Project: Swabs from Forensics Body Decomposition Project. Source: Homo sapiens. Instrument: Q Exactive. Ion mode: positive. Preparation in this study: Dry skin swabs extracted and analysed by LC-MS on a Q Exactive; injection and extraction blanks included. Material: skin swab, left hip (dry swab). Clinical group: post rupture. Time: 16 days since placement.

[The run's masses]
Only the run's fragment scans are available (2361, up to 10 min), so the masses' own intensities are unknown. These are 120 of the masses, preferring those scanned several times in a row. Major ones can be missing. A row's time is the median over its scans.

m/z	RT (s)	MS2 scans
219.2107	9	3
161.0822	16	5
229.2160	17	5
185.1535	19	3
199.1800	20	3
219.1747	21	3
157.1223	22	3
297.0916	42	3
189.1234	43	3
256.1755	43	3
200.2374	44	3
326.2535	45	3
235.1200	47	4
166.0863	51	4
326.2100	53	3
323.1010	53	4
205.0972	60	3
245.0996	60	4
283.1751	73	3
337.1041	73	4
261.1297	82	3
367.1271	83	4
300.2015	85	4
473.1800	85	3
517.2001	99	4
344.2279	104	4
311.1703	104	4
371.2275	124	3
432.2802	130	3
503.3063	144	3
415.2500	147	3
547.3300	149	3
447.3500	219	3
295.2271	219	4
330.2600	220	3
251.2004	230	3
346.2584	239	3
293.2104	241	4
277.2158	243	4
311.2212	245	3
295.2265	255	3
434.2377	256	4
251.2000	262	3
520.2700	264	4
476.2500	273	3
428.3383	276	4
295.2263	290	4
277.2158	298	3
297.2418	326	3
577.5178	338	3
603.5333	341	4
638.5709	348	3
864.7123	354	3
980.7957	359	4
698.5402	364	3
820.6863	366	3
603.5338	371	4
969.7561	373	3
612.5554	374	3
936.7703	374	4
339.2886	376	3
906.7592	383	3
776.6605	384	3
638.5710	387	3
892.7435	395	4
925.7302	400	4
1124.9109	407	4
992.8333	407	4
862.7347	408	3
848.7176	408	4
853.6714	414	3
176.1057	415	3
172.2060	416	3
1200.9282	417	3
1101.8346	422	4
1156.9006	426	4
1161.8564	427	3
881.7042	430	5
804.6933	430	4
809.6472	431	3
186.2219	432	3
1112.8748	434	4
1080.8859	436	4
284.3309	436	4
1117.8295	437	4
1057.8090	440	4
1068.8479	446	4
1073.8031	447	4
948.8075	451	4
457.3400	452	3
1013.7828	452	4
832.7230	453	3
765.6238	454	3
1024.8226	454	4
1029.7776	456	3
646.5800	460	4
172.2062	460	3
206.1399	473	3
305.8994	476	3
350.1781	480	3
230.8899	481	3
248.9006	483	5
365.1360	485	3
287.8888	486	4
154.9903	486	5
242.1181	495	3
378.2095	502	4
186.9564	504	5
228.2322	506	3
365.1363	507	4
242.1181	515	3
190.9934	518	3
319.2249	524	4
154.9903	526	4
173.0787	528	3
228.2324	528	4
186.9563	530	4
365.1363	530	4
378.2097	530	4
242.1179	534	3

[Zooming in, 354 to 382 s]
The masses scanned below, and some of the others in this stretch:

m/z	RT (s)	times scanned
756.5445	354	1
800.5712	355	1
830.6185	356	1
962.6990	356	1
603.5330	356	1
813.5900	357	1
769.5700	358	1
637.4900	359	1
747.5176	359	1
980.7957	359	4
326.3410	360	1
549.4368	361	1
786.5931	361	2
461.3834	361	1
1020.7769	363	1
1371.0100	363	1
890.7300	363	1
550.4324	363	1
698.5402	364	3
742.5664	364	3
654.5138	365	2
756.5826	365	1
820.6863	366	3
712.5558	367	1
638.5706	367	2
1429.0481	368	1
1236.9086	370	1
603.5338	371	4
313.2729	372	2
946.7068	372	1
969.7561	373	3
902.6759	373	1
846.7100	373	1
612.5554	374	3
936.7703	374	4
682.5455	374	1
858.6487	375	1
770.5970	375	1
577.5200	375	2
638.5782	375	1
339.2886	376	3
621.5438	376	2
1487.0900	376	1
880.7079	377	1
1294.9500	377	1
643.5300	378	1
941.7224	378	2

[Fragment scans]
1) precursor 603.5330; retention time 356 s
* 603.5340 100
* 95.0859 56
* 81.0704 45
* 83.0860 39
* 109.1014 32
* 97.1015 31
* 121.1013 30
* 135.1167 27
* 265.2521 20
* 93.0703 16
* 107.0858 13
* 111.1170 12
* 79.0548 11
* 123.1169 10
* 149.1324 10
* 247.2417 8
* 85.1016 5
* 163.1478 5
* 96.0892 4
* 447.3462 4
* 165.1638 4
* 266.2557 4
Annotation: Composition C39H71O4+; not identified further. Likely class: Glycerolipids.
Assigned peaks:
- 79.0548 = C6H7+
- 81.0704 = C6H9+
- 83.0860 = C6H11+
- 85.1016 = C6H13+
- 93.0703 = C7H9+
- 95.0859 = C7H11+
- 97.1015 = C7H13+
- 107.0858 = C8H11+
- 109.1014 = C8H13+
- 111.1170 = C8H15+
- 121.1013 = C9H13+
- 123.1169 = C9H15+
- 135.1167 = C10H15+
- 149.1324 = C11H17+
- 163.1478 = C12H19+
- 165.1638 = C12H21+
- 247.2417 = C18H31+
- 265.2521 = C18H33O+
- 447.3462 = C28H47O4+
- 603.5340 = C39H71O4+ precursor

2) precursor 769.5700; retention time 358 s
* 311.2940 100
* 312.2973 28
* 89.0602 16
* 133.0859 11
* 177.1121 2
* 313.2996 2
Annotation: [M+H]+ of C40H80O13; a weak lead is CCCCCCCCCCCCCCCCCC(=O)OCCOCCOCCOCCOCCOCCOCCOCCOCCOCCOCCO or something close to it.
Assigned peaks:
- 89.0602 = C4H9O2+
- 311.2940 = C20H39O2+

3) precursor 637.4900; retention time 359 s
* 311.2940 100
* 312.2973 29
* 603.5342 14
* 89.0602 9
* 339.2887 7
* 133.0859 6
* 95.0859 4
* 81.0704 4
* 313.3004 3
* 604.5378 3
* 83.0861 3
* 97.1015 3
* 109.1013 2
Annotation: [M+H]+ of C34H68O10; a weak lead is CCCCCCCCCCCCCCCCCC(=O)OCCOCCOCCOCCOCCOCCOCCOCCO or something close to it. Likely class: Fatty Acyls.
Assigned peaks:
- 95.0859 = C7H11+
- 311.2940 = C20H39O2+
- 339.2887 = C21H39O3+

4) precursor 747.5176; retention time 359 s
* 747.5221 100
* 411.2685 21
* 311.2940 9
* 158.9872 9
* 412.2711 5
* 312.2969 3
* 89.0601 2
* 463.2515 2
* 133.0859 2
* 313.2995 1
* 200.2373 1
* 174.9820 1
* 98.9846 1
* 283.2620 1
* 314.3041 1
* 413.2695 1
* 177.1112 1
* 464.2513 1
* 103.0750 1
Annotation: Tentative composition C38H76NaO12+. This ion alone may not settle the call.

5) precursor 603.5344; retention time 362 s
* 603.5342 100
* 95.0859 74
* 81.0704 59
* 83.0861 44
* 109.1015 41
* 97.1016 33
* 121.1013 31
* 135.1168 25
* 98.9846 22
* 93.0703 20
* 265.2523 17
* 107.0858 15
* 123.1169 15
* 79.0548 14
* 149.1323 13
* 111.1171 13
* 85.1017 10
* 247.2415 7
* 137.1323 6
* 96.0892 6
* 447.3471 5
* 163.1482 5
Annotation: Composition C39H71O4+; not identified further. Likely class: Glycerolipids.
Assigned peaks:
- 79.0548 = C6H7+
- 81.0704 = C6H9+
- 83.0861 = C6H11+
- 85.1017 = C6H13+
- 93.0703 = C7H9+
- 95.0859 = C7H11+
- 97.1016 = C7H13+
- 107.0858 = C8H11+
- 109.1015 = C8H13+
- 111.1171 = C8H15+
- 121.1013 = C9H13+
- 123.1169 = C9H15+
- 135.1168 = C10H15+
- 137.1323 = C10H17+
- 149.1323 = C11H17+
- 163.1482 = C12H19+
- 247.2415 = C18H31+
- 265.2523 = C18H33O+
- 447.3471 = C28H47O4+
- 603.5342 = C39H71O4+ precursor

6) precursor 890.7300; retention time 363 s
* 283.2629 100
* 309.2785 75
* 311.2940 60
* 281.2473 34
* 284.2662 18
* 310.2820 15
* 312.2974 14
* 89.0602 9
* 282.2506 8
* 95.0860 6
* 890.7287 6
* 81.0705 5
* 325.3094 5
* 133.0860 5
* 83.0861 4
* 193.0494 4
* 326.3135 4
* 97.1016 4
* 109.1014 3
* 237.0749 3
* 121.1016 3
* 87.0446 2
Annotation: Tentative composition C50H100NO11+.
Assigned peaks:
- 81.0705 = C6H9+
- 83.0861 = C6H11+
- 95.0860 = C7H11+
- 193.0494 = C10H9O4+
- 281.2473 = C18H33O2+
- 283.2629 = C18H35O2+
- 309.2785 = C20H37O2+
- 311.2940 = C20H39O2+
- 325.3094 = C21H41O2+
- 890.7287 = C50H100NO11+ precursor
Structure candidates for C50H96O11 [M+NH4]+, most likely first:
- CCCCCCCCC=CCCCCCCCC(=O)OCCOCCOCCOCCOCCOCCOCCOCCOC(=O)CCCCCCCCCCCCCCC (in silico) 0.20
- not listed 0.80

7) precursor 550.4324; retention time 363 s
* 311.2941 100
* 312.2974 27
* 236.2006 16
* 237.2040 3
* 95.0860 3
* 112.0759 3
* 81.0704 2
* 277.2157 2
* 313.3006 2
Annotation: Candidate ion formulas, none certain: C29H60NO8+, score 0.20. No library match.

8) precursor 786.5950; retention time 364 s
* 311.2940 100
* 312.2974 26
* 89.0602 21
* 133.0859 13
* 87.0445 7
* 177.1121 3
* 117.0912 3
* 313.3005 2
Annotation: [M+NH4]+ of C40H80O13; a weak lead is CCCCCCCCCCCCCCCCCC(=O)OCCOCCOCCOCCOCCOCCOCCOCCOCCOCCOCCO or something close to it. Likely class: Fatty Acyls.
Assigned peaks:
- 87.0445 = C4H7O2+
- 89.0602 = C4H9O2+
- 311.2940 = C20H39O2+

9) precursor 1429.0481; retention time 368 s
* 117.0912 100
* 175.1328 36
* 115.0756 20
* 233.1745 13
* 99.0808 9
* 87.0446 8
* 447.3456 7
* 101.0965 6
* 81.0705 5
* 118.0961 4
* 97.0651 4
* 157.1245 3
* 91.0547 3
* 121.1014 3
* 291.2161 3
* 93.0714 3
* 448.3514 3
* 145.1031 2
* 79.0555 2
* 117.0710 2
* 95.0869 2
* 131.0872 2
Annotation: Tentatively CC(O)COC(C)COC(C)COC(C)COC(C)COC(C)COC(C)COC(C)COC(C)COC(C)COC(C)COC(C)COC(C)COC(C)COC(C)COC(C)COC(C)COC(C)COC(C)COC(C)COC(C)COC(C)COC(C)COC(C)CO (C72H146O25, [M+NH4]+).
Assigned peaks:
- 81.0705 = C6H9+
- 87.0446 = C4H7O2+
- 99.0808 = C6H11O+
- 101.0965 = C6H13O+
- 115.0756 = C6H11O2+
- 117.0912 = C6H13O2+
- 175.1328 = C9H19O3+
- 233.1745 = C12H25O4+
- 447.3456 = C28H47O4+
Structure candidates for C72H146O25 [M+NH4]+, most likely first:
- CC(O)COC(C)COC(C)COC(C)COC(C)COC(C)COC(C)COC(C)COC(C)COC(C)COC(C)COC(C)COC(C)COC(C)COC(C)COC(C)COC(C)COC(C)COC(C)COC(C)COC(C)COC(C)COC(C)COC(C)CO 0.64
- not listed 0.36

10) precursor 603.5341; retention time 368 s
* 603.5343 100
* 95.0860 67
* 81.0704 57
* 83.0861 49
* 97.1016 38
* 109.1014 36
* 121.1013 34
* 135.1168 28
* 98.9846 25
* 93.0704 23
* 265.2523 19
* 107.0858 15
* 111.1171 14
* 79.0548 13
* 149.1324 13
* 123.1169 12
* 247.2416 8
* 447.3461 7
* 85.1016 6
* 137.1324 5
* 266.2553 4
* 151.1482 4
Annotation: Composition C39H71O4+; not identified further. Likely class: Glycerolipids.
Assigned peaks:
- 79.0548 = C6H7+
- 81.0704 = C6H9+
- 83.0861 = C6H11+
- 85.1016 = C6H13+
- 93.0704 = C7H9+
- 95.0860 = C7H11+
- 97.1016 = C7H13+
- 107.0858 = C8H11+
- 109.1014 = C8H13+
- 111.1171 = C8H15+
- 121.1013 = C9H13+
- 123.1169 = C9H15+
- 135.1168 = C10H15+
- 137.1324 = C10H17+
- 149.1324 = C11H17+
- 151.1482 = C11H19+
- 247.2416 = C18H31+
- 265.2523 = C18H33O+
- 447.3461 = C28H47O4+
- 603.5343 = C39H71O4+ precursor

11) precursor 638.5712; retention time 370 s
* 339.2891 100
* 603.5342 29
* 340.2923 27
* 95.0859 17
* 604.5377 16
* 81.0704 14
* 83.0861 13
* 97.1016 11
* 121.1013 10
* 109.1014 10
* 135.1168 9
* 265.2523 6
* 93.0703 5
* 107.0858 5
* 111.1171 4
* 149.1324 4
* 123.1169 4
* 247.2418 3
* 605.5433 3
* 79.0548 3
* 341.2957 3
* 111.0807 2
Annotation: Fragments are those of a diacylglycerol. Mass fits DG 18:1_18:1, C39H72O5, as [M+NH4]+. Double-bond positions are not determined.
Assigned peaks:
- 81.0704 = C6H9+
- 83.0861 = C6H11+
- 93.0703 = C7H9+
- 95.0859 = C7H11+
- 97.1016 = C7H13+
- 107.0858 = C8H11+
- 109.1014 = C8H13+
- 111.1171 = C8H15+
- 121.1013 = C9H13+
- 135.1168 = C10H15+
- 149.1324 = C11H17+
- 265.2523 = C18H33O+
- 339.2891 = C21H39O3+
- 603.5342 = C39H71O4+

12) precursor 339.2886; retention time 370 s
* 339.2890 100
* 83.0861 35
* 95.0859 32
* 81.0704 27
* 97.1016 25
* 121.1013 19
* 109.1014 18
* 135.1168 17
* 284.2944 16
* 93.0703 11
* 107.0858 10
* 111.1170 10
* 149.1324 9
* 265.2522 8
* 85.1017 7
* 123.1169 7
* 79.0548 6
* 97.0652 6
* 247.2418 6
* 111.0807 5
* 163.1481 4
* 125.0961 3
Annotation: Composition C21H39O3+; not identified further. Likely class: Glycerolipids. May be an in-source fragment.
Assigned peaks:
- 79.0548 = C6H7+
- 81.0704 = C6H9+
- 83.0861 = C6H11+
- 85.1017 = C6H13+
- 93.0703 = C7H9+
- 95.0859 = C7H11+
- 97.0652 = C6H9O+
- 97.1016 = C7H13+
- 107.0858 = C8H11+
- 109.1014 = C8H13+
- 111.0807 = C7H11O+
- 111.1170 = C8H15+
- 121.1013 = C9H13+
- 123.1169 = C9H15+
- 125.0961 = C8H13O+
- 135.1168 = C10H15+
- 149.1324 = C11H17+
- 163.1481 = C12H19+
- 247.2418 = C18H31+
- 265.2522 = C18H33O+
- 339.2890 = C21H39O3+ precursor

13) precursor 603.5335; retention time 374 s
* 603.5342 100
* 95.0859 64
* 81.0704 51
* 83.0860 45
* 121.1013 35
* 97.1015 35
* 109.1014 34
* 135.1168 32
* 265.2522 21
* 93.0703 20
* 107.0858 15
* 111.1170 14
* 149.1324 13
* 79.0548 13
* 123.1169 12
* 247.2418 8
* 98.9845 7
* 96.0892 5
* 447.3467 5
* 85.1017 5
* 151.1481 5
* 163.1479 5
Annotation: Comes out with scan 11, and together they fit one molecule, C39H72O5, as [M+NH4]+ there and [M+H-H2O]+ here. So this ion is probably C39H71O4+.
Assigned peaks:
- 79.0548 = C6H7+
- 81.0704 = C6H9+
- 83.0860 = C6H11+
- 85.1017 = C6H13+
- 93.0703 = C7H9+
- 95.0859 = C7H11+
- 97.1015 = C7H13+
- 107.0858 = C8H11+
- 109.1014 = C8H13+
- 111.1170 = C8H15+
- 121.1013 = C9H13+
- 123.1169 = C9H15+
- 135.1168 = C10H15+
- 149.1324 = C11H17+
- 151.1481 = C11H19+
- 163.1479 = C12H19+
- 247.2418 = C18H31+
- 265.2522 = C18H33O+
- 447.3467 = C28H47O4+
- 603.5342 = C39H71O4+ precursor

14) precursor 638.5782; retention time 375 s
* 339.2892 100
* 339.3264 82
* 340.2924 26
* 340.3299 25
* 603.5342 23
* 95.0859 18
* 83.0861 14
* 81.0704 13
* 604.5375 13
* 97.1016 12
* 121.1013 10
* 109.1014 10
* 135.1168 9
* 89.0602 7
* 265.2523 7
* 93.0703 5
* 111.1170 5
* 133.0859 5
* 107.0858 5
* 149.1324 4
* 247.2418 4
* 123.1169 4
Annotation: Small ions: 135.1168 C10H15+, 121.1013 C9H13+, 109.1014 C8H13+, 97.1016 C7H13+, 95.0859 C7H11+, 93.0703 C7H9+, 89.0602 C4H9O2+, 83.0861 C6H11+, 81.0704 C6H9+. Formula: undetermined. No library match.

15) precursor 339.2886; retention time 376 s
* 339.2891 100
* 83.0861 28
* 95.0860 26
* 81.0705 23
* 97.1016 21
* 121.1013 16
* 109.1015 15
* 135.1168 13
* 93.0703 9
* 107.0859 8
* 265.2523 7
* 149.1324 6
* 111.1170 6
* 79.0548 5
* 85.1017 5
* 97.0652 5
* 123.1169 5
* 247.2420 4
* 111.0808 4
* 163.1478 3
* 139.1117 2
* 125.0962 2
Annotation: Composition C21H39O3+; not identified further.
Assigned peaks:
- 79.0548 = C6H7+
- 81.0705 = C6H9+
- 83.0861 = C6H11+
- 85.1017 = C6H13+
- 93.0703 = C7H9+
- 95.0860 = C7H11+
- 97.0652 = C6H9O+
- 97.1016 = C7H13+
- 107.0859 = C8H11+
- 109.1015 = C8H13+
- 111.0808 = C7H11O+
- 111.1170 = C8H15+
- 121.1013 = C9H13+
- 123.1169 = C9H15+
- 125.0962 = C8H13O+
- 135.1168 = C10H15+
- 139.1117 = C9H15O+
- 149.1324 = C11H17+
- 163.1478 = C12H19+
- 247.2420 = C18H31+
- 265.2523 = C18H33O+
- 339.2891 = C21H39O3+ precursor

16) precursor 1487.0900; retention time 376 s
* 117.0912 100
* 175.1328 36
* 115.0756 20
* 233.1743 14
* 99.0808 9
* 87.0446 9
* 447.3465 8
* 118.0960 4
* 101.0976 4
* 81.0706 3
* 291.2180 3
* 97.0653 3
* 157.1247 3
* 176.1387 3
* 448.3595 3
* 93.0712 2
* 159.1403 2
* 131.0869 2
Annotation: Ion C75H156NO26+, likely [M+NH4]+ of C75H152O26; structure open.
Assigned peaks:
- 87.0446 = C4H7O2+
- 99.0808 = C6H11O+
- 115.0756 = C6H11O2+
- 117.0912 = C6H13O2+
- 175.1328 = C9H19O3+
- 233.1743 = C12H25O4+
- 447.3465 = C28H47O4+
Structure candidates for C75H152O26 [M+NH4]+, most likely first:
- CC(O)COC(C)COC(C)COC(C)COC(C)COC(C)COC(C)COC(C)COC(C)COC(C)COC(C)COC(C)COC(C)COC(C)COC(C)COC(C)COC(C)COC(C)COC(C)COC(C)COC(C)COC(C)COC(C)COC(C)COC(C)CO 0.49
- not listed 0.51

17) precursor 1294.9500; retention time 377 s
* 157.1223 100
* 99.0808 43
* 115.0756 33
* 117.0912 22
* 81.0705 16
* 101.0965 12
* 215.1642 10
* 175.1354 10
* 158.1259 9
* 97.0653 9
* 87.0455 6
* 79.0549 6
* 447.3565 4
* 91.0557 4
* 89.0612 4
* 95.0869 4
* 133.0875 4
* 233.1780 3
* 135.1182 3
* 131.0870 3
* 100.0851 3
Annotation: Small ions: 101.0965 C6H13O+, 99.0808 C6H11O+, 97.0653 C6H9O+, 81.0705 C6H9+, 79.0549 C6H7+. Formula: undetermined. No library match.

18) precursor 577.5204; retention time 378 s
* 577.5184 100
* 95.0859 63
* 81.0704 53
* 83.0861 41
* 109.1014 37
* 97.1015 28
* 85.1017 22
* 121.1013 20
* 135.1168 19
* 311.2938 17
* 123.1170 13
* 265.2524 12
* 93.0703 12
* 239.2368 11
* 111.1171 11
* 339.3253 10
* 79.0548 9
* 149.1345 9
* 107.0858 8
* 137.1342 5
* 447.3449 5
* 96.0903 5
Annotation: Composition C37H69O4+; not identified further.
Assigned peaks:
- 79.0548 = C6H7+
- 81.0704 = C6H9+
- 83.0861 = C6H11+
- 85.1017 = C6H13+
- 93.0703 = C7H9+
- 95.0859 = C7H11+
- 97.1015 = C7H13+
- 107.0858 = C8H11+
- 109.1014 = C8H13+
- 111.1171 = C8H15+
- 121.1013 = C9H13+
- 123.1170 = C9H15+
- 135.1168 = C10H15+
- 239.2368 = C16H31O+
- 265.2524 = C18H33O+
- 311.2938 = C20H39O2+
- 339.3253 = C22H43O2+
- 577.5184 = C37H69O4+ precursor

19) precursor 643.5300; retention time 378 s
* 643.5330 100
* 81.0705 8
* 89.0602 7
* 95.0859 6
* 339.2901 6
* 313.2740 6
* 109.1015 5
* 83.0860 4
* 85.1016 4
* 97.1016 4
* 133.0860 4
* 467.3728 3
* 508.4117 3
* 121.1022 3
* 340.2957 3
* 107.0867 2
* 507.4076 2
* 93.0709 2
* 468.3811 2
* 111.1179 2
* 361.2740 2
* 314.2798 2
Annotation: Small ions: 121.1022 C9H13+, 111.1179 C8H15+, 109.1015 C8H13+, 97.1016 C7H13+, 95.0859 C7H11+, 93.0709 C7H9+, 89.0602 C4H9O2+, 85.1016 C6H13+, 83.0860 C6H11+, 81.0705 C6H9+. Possible markers: 89.0602 (polyethylene glycol unit). Formula: undetermined. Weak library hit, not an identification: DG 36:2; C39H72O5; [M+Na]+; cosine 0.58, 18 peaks.

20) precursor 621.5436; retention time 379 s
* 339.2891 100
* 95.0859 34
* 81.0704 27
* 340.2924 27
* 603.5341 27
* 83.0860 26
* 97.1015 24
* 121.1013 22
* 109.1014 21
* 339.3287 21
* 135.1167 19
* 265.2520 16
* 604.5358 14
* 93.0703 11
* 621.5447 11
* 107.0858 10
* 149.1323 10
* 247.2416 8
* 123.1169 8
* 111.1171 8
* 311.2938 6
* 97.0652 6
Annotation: Tentative composition C39H73O5+.
Assigned peaks:
- 81.0704 = C6H9+
- 83.0860 = C6H11+
- 93.0703 = C7H9+
- 95.0859 = C7H11+
- 97.0652 = C6H9O+
- 97.1015 = C7H13+
- 107.0858 = C8H11+
- 109.1014 = C8H13+
- 111.1171 = C8H15+
- 121.1013 = C9H13+
- 123.1169 = C9H15+
- 135.1167 = C10H15+
- 149.1323 = C11H17+
- 247.2416 = C18H31+
- 265.2520 = C18H33O+
- 311.2938 = C20H39O2+
- 339.2891 = C21H39O3+
- 603.5341 = C39H71O4+
- 621.5447 = C39H73O5+ precursor

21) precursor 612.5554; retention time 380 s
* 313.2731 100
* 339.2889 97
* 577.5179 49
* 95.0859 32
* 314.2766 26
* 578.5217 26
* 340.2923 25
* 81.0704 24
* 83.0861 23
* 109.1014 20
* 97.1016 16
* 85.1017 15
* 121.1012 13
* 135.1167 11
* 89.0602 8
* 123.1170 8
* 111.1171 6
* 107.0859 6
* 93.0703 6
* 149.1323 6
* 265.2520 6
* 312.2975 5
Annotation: DG 16:0_18:1, C37H70O5, [M+NH4]+; diacylglycerol by its class-specific fragments. Double-bond positions are not determined.
Assigned peaks:
- 81.0704 = C6H9+
- 83.0861 = C6H11+
- 85.1017 = C6H13+
- 93.0703 = C7H9+
- 95.0859 = C7H11+
- 97.1016 = C7H13+
- 107.0859 = C8H11+
- 109.1014 = C8H13+
- 111.1171 = C8H15+
- 121.1012 = C9H13+
- 123.1170 = C9H15+
- 135.1167 = C10H15+
- 149.1323 = C11H17+
- 265.2520 = C18H33O+
- 313.2731 = C19H37O3+
- 339.2889 = C21H39O3+
- 577.5179 = C37H69O4+

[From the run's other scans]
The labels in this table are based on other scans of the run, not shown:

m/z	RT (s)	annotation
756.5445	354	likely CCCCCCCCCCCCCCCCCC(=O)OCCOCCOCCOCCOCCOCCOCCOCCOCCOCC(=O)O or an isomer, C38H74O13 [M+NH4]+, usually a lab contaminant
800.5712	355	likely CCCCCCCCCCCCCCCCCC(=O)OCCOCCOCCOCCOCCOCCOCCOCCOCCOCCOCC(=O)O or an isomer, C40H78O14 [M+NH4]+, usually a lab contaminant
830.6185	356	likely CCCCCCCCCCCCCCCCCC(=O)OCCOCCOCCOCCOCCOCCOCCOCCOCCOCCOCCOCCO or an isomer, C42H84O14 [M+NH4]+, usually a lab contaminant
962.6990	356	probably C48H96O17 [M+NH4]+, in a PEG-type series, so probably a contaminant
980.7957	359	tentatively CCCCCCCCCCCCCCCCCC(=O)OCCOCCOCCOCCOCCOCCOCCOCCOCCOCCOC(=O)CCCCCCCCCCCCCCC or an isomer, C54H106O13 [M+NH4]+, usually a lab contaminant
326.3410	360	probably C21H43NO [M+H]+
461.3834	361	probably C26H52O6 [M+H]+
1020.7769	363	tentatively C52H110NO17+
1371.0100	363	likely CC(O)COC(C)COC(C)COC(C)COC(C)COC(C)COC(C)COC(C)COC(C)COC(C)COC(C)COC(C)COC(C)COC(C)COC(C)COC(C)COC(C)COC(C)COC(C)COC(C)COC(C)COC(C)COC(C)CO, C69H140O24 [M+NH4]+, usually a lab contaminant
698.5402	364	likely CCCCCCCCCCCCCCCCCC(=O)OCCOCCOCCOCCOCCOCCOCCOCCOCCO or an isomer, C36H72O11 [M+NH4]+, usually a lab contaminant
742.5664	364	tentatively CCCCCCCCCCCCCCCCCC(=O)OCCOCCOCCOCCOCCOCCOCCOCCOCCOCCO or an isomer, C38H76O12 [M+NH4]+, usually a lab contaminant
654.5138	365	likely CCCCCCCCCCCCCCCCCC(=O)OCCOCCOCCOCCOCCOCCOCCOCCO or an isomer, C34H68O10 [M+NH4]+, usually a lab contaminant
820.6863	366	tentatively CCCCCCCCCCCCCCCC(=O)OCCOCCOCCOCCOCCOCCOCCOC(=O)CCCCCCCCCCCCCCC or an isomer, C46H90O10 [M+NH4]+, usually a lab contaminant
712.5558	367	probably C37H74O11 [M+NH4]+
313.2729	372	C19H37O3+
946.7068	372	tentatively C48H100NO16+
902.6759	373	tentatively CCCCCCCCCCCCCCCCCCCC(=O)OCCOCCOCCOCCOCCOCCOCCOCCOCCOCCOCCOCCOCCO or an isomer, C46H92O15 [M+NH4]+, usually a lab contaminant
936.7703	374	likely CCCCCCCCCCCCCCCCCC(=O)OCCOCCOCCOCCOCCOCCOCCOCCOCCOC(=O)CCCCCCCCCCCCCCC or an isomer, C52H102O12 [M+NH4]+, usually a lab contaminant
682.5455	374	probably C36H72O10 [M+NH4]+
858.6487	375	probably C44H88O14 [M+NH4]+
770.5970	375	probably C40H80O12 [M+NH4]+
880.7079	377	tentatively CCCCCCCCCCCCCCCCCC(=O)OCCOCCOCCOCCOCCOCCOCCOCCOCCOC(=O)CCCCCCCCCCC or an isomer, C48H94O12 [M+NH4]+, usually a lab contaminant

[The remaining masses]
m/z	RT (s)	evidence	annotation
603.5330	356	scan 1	C39H71O4+
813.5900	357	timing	probably [M+H]+ of the molecule that gives 830.6185 (C42H84O14), usually a lab contaminant
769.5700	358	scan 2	tentatively CCCCCCCCCCCCCCCCCC(=O)OCCOCCOCCOCCOCCOCCOCCOCCOCCOCCOCCO or an isomer, C40H80O13 [M+H]+, usually a lab contaminant
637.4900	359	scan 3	tentatively CCCCCCCCCCCCCCCCCC(=O)OCCOCCOCCOCCOCCOCCOCCOCCO or an isomer, C34H68O10 [M+H]+, usually a lab contaminant
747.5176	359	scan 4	tentatively C38H76NaO12+
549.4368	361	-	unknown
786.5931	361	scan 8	tentatively CCCCCCCCCCCCCCCCCC(=O)OCCOCCOCCOCCOCCOCCOCCOCCOCCOCCOCCO or an isomer, C40H80O13 [M+NH4]+, usually a lab contaminant
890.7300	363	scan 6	tentatively C50H100NO11+
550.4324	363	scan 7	unknown
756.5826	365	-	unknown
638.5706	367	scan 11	DG 18:1_18:1, C39H72O5 [M+NH4]+
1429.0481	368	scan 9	tentatively CC(O)COC(C)COC(C)COC(C)COC(C)COC(C)COC(C)COC(C)COC(C)COC(C)COC(C)COC(C)COC(C)COC(C)COC(C)COC(C)COC(C)COC(C)COC(C)COC(C)COC(C)COC(C)COC(C)COC(C)CO, C72H146O25 [M+NH4]+, usually a lab contaminant
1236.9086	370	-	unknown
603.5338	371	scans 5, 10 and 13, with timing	probably [M+H-H2O]+ of the molecule that gives 638.5706 (DG 18:1_18:1)
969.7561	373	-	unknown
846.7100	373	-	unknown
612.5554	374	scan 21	DG 16:0_18:1, C37H70O5 [M+NH4]+
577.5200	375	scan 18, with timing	probably [M+H-H2O]+ of the molecule that gives 612.5554 (DG 16:0_18:1)
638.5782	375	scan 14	unknown
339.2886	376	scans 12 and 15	C21H39O3+
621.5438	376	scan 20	tentatively C39H73O5+
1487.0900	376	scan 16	probably C75H152O26 [M+NH4]+
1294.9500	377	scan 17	unknown
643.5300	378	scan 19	unknown
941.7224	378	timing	probably [M+Na]+ of the molecule that gives 936.7703 (C52H102O12), usually a lab contaminant

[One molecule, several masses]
- At 356 s, 2 masses probably come from one molecule, likely CCCCCCCCCCCCCCCCCC(=O)OCCOCCOCCOCCOCCOCCOCCOCCOCCOCCOCCOCCO or an isomer (C42H84O14), usually a lab contaminant: 830.6185 [M+NH4]+ and 813.5900 [M+H]+.
- At 367 s, 2 masses probably come from one molecule, DG 18:1_18:1 (C39H72O5): 638.5706 [M+NH4]+ and 603.5338 [M+H-H2O]+.
- At 374 s, 2 masses probably come from one molecule, DG 16:0_18:1 (C37H70O5): 612.5554 [M+NH4]+ and 577.5200 [M+H-H2O]+.
- At 374 s, 2 masses probably come from one molecule, likely CCCCCCCCCCCCCCCCCC(=O)OCCOCCOCCOCCOCCOCCOCCOCCOCCOC(=O)CCCCCCCCCCCCCCC or an isomer (C52H102O12), usually a lab contaminant: 936.7703 [M+NH4]+ and 941.7224 [M+Na]+.